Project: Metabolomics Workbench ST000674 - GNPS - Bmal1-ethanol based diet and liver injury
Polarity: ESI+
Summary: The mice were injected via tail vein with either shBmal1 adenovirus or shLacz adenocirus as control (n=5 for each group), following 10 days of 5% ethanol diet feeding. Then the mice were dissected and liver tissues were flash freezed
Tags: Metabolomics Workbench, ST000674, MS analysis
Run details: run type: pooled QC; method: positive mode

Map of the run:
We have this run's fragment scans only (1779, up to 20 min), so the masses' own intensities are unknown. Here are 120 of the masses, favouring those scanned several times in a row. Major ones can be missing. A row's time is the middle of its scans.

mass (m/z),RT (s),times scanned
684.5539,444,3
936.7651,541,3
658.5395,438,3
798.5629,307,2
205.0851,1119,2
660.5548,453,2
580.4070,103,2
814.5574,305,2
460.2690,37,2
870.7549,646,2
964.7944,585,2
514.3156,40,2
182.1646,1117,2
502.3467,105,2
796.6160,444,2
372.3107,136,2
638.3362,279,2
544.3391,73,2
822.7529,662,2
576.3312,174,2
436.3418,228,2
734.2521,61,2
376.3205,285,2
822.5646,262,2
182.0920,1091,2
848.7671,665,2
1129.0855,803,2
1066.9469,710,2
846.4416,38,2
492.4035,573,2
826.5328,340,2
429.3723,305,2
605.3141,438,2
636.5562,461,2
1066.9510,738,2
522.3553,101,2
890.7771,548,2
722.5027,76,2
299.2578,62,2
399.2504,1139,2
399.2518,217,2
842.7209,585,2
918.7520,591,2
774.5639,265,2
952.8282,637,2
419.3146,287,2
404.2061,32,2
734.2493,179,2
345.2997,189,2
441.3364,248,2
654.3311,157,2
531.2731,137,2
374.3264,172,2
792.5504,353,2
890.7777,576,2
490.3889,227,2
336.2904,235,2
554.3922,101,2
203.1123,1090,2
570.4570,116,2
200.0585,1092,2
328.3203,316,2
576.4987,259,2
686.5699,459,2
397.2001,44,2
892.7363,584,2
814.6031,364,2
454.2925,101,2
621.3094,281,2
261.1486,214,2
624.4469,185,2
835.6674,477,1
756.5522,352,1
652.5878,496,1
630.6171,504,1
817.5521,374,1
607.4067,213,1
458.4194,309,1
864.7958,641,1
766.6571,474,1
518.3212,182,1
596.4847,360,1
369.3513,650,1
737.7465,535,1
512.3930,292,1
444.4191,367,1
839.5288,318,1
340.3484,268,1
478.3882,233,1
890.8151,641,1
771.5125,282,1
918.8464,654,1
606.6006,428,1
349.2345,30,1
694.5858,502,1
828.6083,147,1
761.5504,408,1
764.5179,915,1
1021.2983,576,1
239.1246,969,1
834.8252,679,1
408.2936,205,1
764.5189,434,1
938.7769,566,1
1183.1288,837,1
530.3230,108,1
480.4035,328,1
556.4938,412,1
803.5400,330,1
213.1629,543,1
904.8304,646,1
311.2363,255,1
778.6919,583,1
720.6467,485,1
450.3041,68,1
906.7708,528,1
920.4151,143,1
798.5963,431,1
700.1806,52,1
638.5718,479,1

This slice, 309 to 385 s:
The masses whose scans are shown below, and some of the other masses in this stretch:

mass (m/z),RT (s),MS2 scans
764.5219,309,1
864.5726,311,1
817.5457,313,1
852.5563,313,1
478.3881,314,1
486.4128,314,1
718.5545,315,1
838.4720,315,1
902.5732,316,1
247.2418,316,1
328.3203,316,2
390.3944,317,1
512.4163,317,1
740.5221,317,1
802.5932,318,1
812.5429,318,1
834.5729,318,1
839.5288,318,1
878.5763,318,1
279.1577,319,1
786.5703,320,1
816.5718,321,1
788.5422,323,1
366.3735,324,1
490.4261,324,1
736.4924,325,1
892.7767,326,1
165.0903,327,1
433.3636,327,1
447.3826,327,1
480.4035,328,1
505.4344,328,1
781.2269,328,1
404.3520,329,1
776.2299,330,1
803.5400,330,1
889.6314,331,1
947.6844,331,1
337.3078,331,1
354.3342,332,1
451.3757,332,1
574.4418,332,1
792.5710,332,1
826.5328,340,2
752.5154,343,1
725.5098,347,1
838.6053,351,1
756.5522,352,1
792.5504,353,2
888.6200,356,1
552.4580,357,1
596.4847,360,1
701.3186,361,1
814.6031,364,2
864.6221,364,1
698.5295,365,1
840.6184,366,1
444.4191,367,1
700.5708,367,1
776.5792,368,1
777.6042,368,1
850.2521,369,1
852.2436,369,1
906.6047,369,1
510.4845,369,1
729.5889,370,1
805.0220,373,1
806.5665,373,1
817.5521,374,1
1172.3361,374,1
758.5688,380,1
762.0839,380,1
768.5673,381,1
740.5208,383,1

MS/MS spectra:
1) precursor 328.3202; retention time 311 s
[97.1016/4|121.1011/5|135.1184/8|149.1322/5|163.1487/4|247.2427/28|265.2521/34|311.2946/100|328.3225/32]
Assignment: Probably FA 18:1 ethyl ester, C20H38O2, as [M+NH4]+. Estimated probability 0.72.
Peak assignments:
- m/z 97.1016 C7H13+
- m/z 121.1011 C9H13+
- m/z 149.1322 C11H17+
- m/z 247.2427 C18H31+
- m/z 265.2521 C18H33O+
- m/z 311.2946 C20H39O2+ (loss of NH3)
- m/z 328.3225 C20H42NO2+ precursor

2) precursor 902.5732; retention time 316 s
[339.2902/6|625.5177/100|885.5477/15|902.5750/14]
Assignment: Likely formula C47H81O13P ([M+NH4]+, ion C47H85NO13P+). Estimated probability 1.00.
Peak assignments:
- m/z 339.2902 C21H39O3+
- m/z 885.5477 C47H82O13P+ (loss of NH3)
- m/z 902.5750 C47H85NO13P+ precursor

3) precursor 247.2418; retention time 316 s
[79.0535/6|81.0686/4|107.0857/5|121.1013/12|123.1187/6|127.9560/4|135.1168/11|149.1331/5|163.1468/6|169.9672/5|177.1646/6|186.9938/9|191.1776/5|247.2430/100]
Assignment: Tentative composition C18H31+. A better scan would help confirm this.

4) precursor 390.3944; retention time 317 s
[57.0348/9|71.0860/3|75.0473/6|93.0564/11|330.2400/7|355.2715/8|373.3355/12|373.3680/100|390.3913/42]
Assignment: Probably MG O-20:0, C23H48O3, as [M+NH4]+. Estimated probability 0.78.
Peak assignments:
- m/z 373.3680 C23H49O3+ (loss of NH3)
- m/z 390.3913 C23H52NO3+ precursor

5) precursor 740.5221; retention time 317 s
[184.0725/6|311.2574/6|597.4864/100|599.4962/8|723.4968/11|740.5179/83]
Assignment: Mass differences fit NH3 to 723.4968. Formula candidates: C41H75NO8P+ 0.53. If C41H75NO8P+: assigned product ions: 723.4968 C41H72O8P+, 311.2574 C19H35O3+, 184.0725 C5H15NO4P+. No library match.

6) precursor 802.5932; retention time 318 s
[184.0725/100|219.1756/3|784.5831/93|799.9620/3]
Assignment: Likely formula C44H84NO9P ([M+H]+, ion C44H85NO9P+). Estimated probability 0.80. Likely class: Glycerophospholipids.
Peak assignments:
- m/z 184.0725 C5H15NO4P+
- m/z 784.5831 C44H83NO8P+ (loss of H2O)

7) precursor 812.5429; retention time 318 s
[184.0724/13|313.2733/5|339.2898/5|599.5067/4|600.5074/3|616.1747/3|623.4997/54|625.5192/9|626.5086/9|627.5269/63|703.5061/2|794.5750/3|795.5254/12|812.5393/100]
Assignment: PG 38:6, C44H75O10P, [M+NH4]+; phosphatidylglycerol (or its isomer BMP) by its class-specific fragments. Only the total of carbons and double bonds is known.
Peak assignments:
- m/z 313.2733 C19H37O3+
- m/z 339.2898 C21H39O3+
- m/z 599.5067 C39H67O4+
- m/z 812.5393 C44H79NO10P+ precursor

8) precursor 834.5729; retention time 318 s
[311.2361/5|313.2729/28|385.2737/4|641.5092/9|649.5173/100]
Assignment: Tentative composition C48H76N5O7+. This ion alone may not settle the call. Estimated probability 0.60.
Peak assignments:
- m/z 385.2737 C25H37O3+

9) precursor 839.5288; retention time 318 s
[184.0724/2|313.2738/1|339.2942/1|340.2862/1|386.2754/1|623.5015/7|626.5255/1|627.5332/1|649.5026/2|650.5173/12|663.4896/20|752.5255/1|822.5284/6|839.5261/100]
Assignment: Tentative composition C48H72N4NaO7+. This ion alone may not settle the call. Estimated probability 0.71.
Peak assignments:
- m/z 313.2738 C19H37O3+
- m/z 340.2862 C20H38NO3+
- m/z 822.5284 C48H71N4NaO6+•
- m/z 839.5261 C48H72N4NaO7+ precursor

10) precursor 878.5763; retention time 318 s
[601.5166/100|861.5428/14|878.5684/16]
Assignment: Likely formula C45H81O13P ([M+NH4]+, ion C45H85NO13P+). Estimated probability 0.95. Likely class: Glycerophospholipids.
Peak assignments:
- m/z 601.5166 C39H69O4+
- m/z 878.5684 C45H85NO13P+ precursor

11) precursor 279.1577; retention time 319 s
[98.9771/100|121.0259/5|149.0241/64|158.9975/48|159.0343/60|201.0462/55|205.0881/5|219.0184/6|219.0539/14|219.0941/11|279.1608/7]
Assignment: Probably not a sample metabolite as such: calcium adduct ion, CaC10H27N2O4+. Estimated probability 0.73.

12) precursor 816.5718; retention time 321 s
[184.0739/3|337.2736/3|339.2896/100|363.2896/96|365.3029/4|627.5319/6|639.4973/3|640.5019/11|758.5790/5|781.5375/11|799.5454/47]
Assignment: Likely formula C44H79O10P ([M+NH4]+, ion C44H83NO10P+). Estimated probability 0.97. Likely class: Glycerophospholipids.
Peak assignments:
- m/z 339.2896 C21H39O3+
- m/z 363.2896 C23H39O3+
- m/z 781.5375 C44H78O9P+ (loss of H2O + NH3)
- m/z 799.5454 C44H80O10P+ (loss of NH3)

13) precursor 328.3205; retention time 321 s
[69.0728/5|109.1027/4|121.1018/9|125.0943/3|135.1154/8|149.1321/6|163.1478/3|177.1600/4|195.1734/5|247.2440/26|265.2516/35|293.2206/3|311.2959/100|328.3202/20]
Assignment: Probably FA 18:1 ethyl ester, C20H38O2, as [M+NH4]+. Estimated probability 0.71.
Peak assignments:
- m/z 121.1018 C9H13+
- m/z 149.1321 C11H17+
- m/z 247.2440 C18H31+
- m/z 265.2516 C18H33O+
- m/z 311.2959 C20H39O2+ (loss of NH3)
- m/z 328.3202 C20H42NO2+ precursor

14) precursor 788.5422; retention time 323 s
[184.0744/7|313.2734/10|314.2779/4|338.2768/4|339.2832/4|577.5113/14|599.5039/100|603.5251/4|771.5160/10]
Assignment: Lipid: PG 36:4 (C42H75O10P, [M+NH4]+).
Peak assignments:
- m/z 313.2734 C19H37O3+
- m/z 599.5039 C39H67O4+
- m/z 771.5160 C42H76O10P+ (loss of NH3)

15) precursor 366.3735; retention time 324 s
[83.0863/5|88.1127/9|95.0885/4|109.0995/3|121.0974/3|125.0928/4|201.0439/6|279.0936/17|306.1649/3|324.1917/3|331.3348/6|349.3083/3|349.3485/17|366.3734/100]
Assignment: Mass differences fit NH3 to 349.3485. Fragments with one fitting formula: 88.1127 C5H14N+, 83.0863 C6H11+. No formula scored well. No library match.

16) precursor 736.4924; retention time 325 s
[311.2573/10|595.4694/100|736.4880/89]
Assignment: Tentative composition C41H71NO8P+.

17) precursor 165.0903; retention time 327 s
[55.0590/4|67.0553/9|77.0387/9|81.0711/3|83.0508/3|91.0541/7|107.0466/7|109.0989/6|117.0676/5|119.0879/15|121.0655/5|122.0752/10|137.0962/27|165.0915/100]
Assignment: Tentative composition C10H13O2+. The call may need more than this one scan. Estimated probability 0.72.
Peak assignments:
- m/z 67.0553 C5H7+ (loss of C5H6O2)
- m/z 77.0387 C6H5+ (loss of C4H8O2)
- m/z 81.0711 C6H9+ (loss of C4H4O2)
- m/z 91.0541 C7H7+ (loss of C3H6O2)
- m/z 121.0655 C8H9O+ (loss of C2H4O)
- m/z 137.0962 C9H13O+ (loss of CO)
- m/z 165.0915 C10H13O2+ precursor

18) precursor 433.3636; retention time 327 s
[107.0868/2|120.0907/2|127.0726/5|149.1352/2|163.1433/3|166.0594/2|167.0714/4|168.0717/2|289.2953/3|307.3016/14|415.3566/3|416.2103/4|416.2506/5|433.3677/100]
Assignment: Mass differences fit H2O to 415.3566. Fragments with one fitting formula: 107.0868 C8H11+. No formula scored well. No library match.

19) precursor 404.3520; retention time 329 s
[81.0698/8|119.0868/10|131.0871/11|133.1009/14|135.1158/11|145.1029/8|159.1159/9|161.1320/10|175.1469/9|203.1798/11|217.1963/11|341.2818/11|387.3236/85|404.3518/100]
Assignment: Fragments with one fitting formula: 133.1009 C10H13+, 119.0868 C9H11+, 81.0698 C6H9+. No formula scored well. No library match.

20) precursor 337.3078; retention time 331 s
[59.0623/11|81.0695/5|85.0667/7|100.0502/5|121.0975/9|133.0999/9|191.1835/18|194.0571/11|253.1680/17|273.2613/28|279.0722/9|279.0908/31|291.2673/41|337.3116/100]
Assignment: Mass differences fit C2H6O to 291.2673. Fragments with one fitting formula: 100.0502 C3H6N3O+, 81.0695 C6H9+. No formula scored well. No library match.

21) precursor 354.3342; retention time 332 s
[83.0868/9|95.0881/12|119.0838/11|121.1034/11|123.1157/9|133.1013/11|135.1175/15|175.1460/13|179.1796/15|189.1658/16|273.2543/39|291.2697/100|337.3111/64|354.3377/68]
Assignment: Fragments with one fitting formula: 135.1175 C10H15+, 133.1013 C10H13+. No formula scored well. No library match.

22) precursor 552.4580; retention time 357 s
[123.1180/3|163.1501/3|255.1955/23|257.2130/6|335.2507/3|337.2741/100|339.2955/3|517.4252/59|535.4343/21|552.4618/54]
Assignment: Lipid: DG 12:1_18:2 (C33H58O5, [M+NH4]+).
Peak assignments:
- m/z 255.1955 C15H27O3+
- m/z 257.2130 C15H29O3+
- m/z 337.2741 C21H37O3+
- m/z 517.4252 C33H57O4+ (loss of H2O + NH3)
- m/z 535.4343 C33H59O5+ (loss of NH3)
- m/z 552.4618 C33H62NO5+ precursor

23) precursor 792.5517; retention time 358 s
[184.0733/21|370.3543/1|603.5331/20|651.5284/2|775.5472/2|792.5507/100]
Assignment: Tentative composition C45H79NO8P+. Estimated probability 0.78. Likely class: Glycerophospholipids.
Peak assignments:
- m/z 184.0733 C5H15NO4P+
- m/z 603.5331 C39H71O4+ (loss of C6H8NO4P)
- m/z 792.5507 C45H79NO8P+ precursor

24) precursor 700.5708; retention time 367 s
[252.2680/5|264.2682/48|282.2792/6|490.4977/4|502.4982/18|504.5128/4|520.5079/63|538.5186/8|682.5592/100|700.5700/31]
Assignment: HexCer 18:1;O2/16:0, C40H77NO8, [M+H]+; hexosylceramide by its class-specific fragments.
Peak assignments:
- m/z 252.2680 C17H34N+
- m/z 264.2682 C18H34N+
- m/z 282.2792 C18H36NO+
- m/z 502.4982 C34H64NO+ (loss of C6H14O7)
- m/z 504.5128 C34H66NO+ (loss of C6H12O7)
- m/z 520.5079 C34H66NO2+ (loss of C6H12O6)
- m/z 538.5186 C34H68NO3+ (loss of C6H10O5)
- m/z 682.5592 C40H76NO7+ (loss of H2O)
- m/z 700.5700 C40H78NO8+ precursor

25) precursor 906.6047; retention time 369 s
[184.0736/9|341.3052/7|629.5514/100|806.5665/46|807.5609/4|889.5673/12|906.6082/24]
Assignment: The ion is C47H89NO13P+. Estimated probability 1.00. Likely class: Glycerophospholipids.
Peak assignments:
- m/z 184.0736 C5H15NO4P+
- m/z 341.3052 C21H41O3+
- m/z 629.5514 C41H73O4+
- m/z 906.6082 C47H89NO13P+ precursor

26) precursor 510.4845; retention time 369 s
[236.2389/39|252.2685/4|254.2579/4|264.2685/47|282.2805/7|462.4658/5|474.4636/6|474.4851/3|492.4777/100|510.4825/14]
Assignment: Lipid: Cer 32:1;O2 (C32H63NO3, [M+H]+).
Peak assignments:
- m/z 236.2389 C16H30N+
- m/z 252.2685 C17H34N+
- m/z 264.2685 C18H34N+
- m/z 282.2805 C18H36NO+
- m/z 462.4658 C31H60NO+ (loss of CH4O2)
- m/z 492.4777 C32H62NO2+ (loss of H2O)

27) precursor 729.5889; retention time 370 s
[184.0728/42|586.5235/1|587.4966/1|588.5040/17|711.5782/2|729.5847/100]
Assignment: Fragments are those of a sphingomyelin. Mass fits SM 36:2;O2, C41H81N2O6P, as [M+H]+.
Peak assignments:
- m/z 184.0728 C5H15NO4P+
- m/z 711.5782 C41H80N2O5P+ (loss of H2O)
- m/z 729.5847 C41H82N2O6P+ precursor

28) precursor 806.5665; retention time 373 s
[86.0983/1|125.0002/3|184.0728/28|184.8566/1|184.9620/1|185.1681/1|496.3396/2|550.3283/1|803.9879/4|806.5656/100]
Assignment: Fragments are those of a phosphatidylcholine. Mass fits PC 38:6, C46H80NO8P, as [M+H]+.
Peak assignments:
- m/z 125.0002 C2H6O4P+
- m/z 184.0728 C5H15NO4P+
- m/z 496.3396 C24H51NO7P+
- m/z 806.5656 C46H81NO8P+ precursor

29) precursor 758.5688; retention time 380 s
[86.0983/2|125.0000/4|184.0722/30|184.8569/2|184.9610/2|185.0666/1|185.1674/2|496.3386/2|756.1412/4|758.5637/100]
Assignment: Fragments are those of a phosphatidylcholine. Mass fits PC 34:2, C42H80NO8P, as [M+H]+.
Peak assignments:
- m/z 125.0000 C2H6O4P+
- m/z 496.3386 C24H51NO7P+
- m/z 758.5637 C42H81NO8P+ precursor

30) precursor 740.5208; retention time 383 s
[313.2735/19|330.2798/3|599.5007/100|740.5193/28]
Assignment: Level 3: PE 36:4 | C41H74NO8P | [M+H]+.
Peak assignments:
- m/z 313.2735 C19H37O3+
- m/z 599.5007 C39H67O4+ (loss of C2H8NO4P)
- m/z 740.5193 C41H75NO8P+ precursor

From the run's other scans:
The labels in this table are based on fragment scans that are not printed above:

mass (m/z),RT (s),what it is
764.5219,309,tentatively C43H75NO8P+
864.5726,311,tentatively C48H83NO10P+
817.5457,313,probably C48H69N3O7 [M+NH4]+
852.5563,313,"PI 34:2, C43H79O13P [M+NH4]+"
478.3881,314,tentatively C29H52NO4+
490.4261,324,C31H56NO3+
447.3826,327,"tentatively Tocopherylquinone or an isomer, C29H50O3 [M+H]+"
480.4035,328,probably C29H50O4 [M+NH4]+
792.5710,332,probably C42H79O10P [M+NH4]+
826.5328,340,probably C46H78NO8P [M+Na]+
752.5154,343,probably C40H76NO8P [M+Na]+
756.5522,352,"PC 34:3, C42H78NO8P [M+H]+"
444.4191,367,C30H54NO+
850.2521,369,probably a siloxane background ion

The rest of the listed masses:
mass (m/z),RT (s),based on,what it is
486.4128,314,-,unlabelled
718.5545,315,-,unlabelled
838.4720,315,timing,probably [M+K]+ of the molecule that gives 817.5457 (C48H69N3O7)
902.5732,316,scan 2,probably C47H81O13P [M+NH4]+
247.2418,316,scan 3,tentatively C18H31+
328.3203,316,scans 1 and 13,"likely FA 18:1 ethyl ester, C20H38O2 [M+NH4]+"
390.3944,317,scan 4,"likely MG O-20:0, C23H48O3 [M+NH4]+"
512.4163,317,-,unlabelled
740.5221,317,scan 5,unlabelled
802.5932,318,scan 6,probably C44H84NO9P [M+H]+
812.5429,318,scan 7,"PG 38:6 or its isomer BMP, C44H75O10P [M+NH4]+"
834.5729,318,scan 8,tentatively C48H76N5O7+
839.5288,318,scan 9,tentatively C48H72N4NaO7+
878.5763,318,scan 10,probably C45H81O13P [M+NH4]+
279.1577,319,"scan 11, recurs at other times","probably a calcium adduct ion (perhaps background, or a peak's tail)"
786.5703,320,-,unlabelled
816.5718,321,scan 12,probably C44H79O10P [M+NH4]+
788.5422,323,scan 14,"PG 36:4 or its isomer BMP, C42H75O10P [M+NH4]+"
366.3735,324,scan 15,unlabelled
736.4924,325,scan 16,tentatively C41H71NO8P+
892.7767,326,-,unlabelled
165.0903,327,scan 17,tentatively C10H13O2+
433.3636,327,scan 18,unlabelled
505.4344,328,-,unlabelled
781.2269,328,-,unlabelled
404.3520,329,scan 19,unlabelled
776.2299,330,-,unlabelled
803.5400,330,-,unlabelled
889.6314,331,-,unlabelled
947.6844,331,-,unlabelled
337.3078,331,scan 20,unlabelled
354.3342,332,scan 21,unlabelled
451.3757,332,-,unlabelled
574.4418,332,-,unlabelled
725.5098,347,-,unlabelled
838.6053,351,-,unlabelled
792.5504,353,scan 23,tentatively C45H79NO8P+
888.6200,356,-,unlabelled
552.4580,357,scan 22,"DG 12:1_18:2, C33H58O5 [M+NH4]+"
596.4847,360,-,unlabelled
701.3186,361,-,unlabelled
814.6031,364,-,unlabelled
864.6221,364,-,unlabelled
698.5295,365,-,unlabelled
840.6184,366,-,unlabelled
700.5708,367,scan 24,"HexCer 18:1;O2/16:0, C40H77NO8 [M+H]+"
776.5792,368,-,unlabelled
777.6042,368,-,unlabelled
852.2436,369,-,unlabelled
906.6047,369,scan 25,C47H89NO13P+
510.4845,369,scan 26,"Cer 32:1;O2, C32H63NO3 [M+H]+"
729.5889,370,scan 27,"SM 36:2;O2, C41H81N2O6P [M+H]+"
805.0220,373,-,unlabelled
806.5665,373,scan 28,"PC 38:6, C46H80NO8P [M+H]+"
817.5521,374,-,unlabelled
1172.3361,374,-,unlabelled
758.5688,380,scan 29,"PC 34:2, C42H80NO8P [M+H]+"
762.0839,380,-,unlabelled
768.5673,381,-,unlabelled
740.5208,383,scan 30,"PE 36:4, C41H74NO8P [M+H]+"

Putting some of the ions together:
- At 313 s, 2 masses probably come from one molecule, C48H69N3O7: 817.5457 [M+NH4]+ and 838.4720 [M+K]+.